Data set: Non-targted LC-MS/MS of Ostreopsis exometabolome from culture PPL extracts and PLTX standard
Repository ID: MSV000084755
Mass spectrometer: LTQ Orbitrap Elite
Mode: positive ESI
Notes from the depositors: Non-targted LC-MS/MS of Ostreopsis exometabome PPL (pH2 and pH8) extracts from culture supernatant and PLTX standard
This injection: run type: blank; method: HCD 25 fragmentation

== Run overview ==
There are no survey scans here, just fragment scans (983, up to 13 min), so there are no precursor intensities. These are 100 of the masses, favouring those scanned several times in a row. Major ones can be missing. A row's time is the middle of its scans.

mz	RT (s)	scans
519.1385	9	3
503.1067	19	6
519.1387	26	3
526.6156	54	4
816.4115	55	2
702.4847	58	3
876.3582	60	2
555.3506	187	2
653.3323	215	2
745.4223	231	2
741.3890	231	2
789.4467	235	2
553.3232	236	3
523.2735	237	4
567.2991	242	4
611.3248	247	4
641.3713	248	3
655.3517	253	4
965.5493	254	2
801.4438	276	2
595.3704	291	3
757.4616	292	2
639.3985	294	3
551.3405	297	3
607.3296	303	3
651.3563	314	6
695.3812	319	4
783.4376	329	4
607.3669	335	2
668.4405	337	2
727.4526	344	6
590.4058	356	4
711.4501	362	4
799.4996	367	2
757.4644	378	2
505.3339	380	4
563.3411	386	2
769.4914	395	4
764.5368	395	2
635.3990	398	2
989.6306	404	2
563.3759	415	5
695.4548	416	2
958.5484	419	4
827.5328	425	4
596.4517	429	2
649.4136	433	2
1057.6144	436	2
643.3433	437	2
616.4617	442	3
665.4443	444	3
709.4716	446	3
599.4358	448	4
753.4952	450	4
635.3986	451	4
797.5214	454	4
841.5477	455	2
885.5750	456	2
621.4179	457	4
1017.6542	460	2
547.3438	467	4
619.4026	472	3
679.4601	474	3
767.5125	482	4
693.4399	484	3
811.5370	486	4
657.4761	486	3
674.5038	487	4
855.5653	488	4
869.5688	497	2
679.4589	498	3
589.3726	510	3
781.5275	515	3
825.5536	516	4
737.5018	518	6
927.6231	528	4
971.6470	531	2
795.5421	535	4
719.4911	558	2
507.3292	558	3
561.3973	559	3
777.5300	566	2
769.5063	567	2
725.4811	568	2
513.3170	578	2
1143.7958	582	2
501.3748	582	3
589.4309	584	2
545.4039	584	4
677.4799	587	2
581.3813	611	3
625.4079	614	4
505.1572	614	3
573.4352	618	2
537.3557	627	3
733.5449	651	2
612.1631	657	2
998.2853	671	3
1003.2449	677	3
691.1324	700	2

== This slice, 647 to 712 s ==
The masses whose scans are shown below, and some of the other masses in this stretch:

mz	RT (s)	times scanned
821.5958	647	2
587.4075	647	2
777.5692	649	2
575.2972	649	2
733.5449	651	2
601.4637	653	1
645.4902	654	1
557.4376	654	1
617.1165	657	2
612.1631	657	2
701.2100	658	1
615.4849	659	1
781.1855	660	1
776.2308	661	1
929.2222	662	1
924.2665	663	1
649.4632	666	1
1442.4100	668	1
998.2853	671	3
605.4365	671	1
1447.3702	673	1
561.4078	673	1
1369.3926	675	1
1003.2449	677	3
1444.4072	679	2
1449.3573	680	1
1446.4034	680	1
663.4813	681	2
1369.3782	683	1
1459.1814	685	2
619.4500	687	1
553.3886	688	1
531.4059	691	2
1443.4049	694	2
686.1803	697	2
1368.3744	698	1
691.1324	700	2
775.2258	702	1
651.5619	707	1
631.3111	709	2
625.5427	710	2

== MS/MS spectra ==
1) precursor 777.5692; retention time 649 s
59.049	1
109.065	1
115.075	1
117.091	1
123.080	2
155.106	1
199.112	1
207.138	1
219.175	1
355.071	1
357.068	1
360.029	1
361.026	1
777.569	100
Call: Ion C40H82NaO12+, likely [M+Na]+ of C40H82O12; structure open. Another ion of the same compound would help confirm this.
Peaks:
59.049: C3H7O+
109.065: C7H9O+
115.075: C6H11O2+
117.091: C6H13O2+
123.080: C8H11O+
155.106: C9H15O2+
199.112: C14H15O+
207.138: C13H19O2+
777.569: C40H82NaO12+ precursor

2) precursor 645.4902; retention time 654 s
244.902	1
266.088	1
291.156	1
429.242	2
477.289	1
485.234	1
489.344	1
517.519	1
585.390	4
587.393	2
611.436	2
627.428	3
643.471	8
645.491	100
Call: Ion formula probably C34H70NaO9+. Another ion of the same compound would help confirm this.

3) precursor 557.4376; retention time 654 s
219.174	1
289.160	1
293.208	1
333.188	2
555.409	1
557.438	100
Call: Ion formula probably C30H62NaO7+.
Peaks:
219.174: C15H23O+
333.188: C14H30NaO7+
557.438: C30H62NaO7+ precursor

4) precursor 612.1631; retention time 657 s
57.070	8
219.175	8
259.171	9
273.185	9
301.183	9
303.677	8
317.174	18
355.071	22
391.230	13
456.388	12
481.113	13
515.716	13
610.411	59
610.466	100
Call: Likely siloxane background ion. A better scan would help confirm this.

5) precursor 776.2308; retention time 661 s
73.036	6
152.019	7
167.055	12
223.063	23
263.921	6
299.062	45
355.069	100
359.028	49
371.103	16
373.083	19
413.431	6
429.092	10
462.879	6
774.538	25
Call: Likely siloxane background ion.

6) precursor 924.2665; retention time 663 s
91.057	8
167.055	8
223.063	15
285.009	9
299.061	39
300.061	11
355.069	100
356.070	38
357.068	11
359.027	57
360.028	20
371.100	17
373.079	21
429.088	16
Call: Likely siloxane background ion.

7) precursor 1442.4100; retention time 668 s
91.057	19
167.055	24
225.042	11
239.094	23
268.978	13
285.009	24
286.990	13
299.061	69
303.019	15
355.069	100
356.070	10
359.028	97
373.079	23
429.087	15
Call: Likely siloxane background ion.

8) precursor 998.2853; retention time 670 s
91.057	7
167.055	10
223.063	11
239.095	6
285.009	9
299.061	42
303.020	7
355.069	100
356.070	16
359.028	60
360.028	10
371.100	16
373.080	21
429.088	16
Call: Likely siloxane background ion.

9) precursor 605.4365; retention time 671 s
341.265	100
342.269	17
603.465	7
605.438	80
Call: Ion formula probably C34H62NaO7+. Another ion of the same compound would help confirm this.
Peaks:
341.265: C18H38NaO4+
605.438: C34H62NaO7+ precursor

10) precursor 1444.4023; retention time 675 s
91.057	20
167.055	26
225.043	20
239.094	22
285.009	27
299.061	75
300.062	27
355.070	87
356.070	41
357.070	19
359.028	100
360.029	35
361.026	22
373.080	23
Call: Likely siloxane background ion.

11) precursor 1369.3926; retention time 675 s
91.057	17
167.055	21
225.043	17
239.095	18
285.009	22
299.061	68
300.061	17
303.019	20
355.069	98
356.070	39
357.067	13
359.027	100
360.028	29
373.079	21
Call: Likely siloxane background ion.

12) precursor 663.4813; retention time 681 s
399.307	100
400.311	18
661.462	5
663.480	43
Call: Ion formula probably C36H66N2NaO7+. What was isolated is the M+2 isotope of that ion.

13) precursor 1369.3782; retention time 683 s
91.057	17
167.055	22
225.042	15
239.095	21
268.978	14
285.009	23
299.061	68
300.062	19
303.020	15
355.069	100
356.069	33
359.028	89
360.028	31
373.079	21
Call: Likely siloxane background ion.

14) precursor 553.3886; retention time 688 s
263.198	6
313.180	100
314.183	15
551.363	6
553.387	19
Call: Ion C30H58NaO5S+, likely [M+Na]+ of C30H58O5S; structure open.
Peaks:
263.198: C15H28NaO2+
313.180: C15H30NaO3S+
553.387: C30H58NaO5S+ precursor
Chance of each structure for C30H58O5S [M+Na]+:
Didodecyl 3,3'-sulphinylbispropionate, CCCCCCCCCCCCOC(=O)CC[S+]([O-])CCC(=O)OCCCCCCCCCCCC, p=0.37
something else, p=0.63

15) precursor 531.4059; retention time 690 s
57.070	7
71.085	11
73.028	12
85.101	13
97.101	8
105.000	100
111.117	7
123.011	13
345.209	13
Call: Elutes with scan 14, and together they fit one molecule, C30H58O5S, as [M+Na]+ there and [M+H]+ here. So this ion is probably C30H59O5S+.
Peaks:
57.070: C4H9+
71.085: C5H11+
73.028: C3H5O2+
85.101: C6H13+
97.101: C7H13+
105.000: C3H5O2S+
111.117: C8H15+
123.011: C3H7O3S+
345.209: C18H33O4S+
Chance of each structure for C30H58O5S [M+H]+:
Didodecyl 3,3'-sulphinylbispropionate, CCCCCCCCCCCCOC(=O)CC[S+]([O-])CCC(=O)OCCCCCCCCCCCC, p=0.44
CCCCCCCCCCCCOC(=O)CCSCCC(=O)OCCCCCCC(O)CCCCC, p=0.04
CCCCCCCCCCCCOC(=O)CCSCC(O)C(=O)OCCCCCCCCCCCC, p=0.03
CCCCCCCCCCCCOC(=O)CCSCCC(=O)OCCCCCCCCCCCCO (in silico), p=0.03
something else, p=0.46

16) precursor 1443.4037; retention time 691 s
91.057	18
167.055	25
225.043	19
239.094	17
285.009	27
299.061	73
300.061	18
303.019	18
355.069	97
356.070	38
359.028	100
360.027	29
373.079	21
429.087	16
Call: Likely siloxane background ion.

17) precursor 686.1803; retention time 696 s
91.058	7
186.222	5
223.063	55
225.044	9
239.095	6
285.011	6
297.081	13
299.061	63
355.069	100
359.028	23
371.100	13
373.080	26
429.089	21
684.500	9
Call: Likely siloxane background ion.

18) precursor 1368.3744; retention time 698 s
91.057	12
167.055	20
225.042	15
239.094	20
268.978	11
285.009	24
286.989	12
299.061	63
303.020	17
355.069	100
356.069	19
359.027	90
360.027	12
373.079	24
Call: Likely siloxane background ion.

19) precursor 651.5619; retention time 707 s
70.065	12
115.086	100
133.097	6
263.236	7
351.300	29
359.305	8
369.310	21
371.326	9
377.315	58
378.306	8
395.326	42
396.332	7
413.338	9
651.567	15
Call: Small ions: 133.097 C5H13N2O2+, 115.086 C5H11N2O+, 70.065 C4H8N+.

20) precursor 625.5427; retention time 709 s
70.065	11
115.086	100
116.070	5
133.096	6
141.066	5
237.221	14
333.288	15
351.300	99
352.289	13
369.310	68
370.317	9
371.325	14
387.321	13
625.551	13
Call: Small ions: 133.096 C5H13N2O2+, 116.070 C5H10NO2+, 115.086 C5H11N2O+, 70.065 C4H8N+.

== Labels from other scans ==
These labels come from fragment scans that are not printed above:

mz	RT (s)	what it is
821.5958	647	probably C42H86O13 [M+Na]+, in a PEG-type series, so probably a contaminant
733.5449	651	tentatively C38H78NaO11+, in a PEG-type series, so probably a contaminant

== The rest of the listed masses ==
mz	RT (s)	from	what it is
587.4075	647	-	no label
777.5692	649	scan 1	probably C40H82O12 [M+Na]+, in a PEG-type series, so probably a contaminant
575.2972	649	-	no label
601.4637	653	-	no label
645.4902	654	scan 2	tentatively C34H70NaO9+
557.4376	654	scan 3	tentatively C30H62NaO7+
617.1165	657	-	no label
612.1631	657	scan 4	probably a siloxane background ion
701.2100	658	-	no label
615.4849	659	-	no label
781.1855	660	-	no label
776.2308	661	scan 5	probably a siloxane background ion
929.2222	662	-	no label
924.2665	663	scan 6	probably a siloxane background ion
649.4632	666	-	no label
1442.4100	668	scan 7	probably a siloxane background ion
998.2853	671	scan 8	probably a siloxane background ion
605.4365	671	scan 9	tentatively C34H62NaO7+
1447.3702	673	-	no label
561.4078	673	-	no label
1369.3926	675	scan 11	probably a siloxane background ion
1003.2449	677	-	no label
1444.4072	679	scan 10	probably a siloxane background ion
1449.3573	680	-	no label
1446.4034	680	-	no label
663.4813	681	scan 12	perhaps an isotope peak of C36H66N2NaO7+
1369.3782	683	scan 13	probably a siloxane background ion
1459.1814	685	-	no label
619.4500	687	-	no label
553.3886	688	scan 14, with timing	probably [M+Na]+ of the molecule that gives 531.4059 (C30H58O5S)
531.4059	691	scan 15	probably C30H58O5S [M+H]+
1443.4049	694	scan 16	probably a siloxane background ion
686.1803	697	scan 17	probably a siloxane background ion
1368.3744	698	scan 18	probably a siloxane background ion
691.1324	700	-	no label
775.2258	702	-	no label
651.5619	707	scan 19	no label
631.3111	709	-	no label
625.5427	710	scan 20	no label

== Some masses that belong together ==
- At 691 s, 2 masses probably come from one molecule, C30H58O5S: 531.4059 [M+H]+ and 553.3886 [M+Na]+.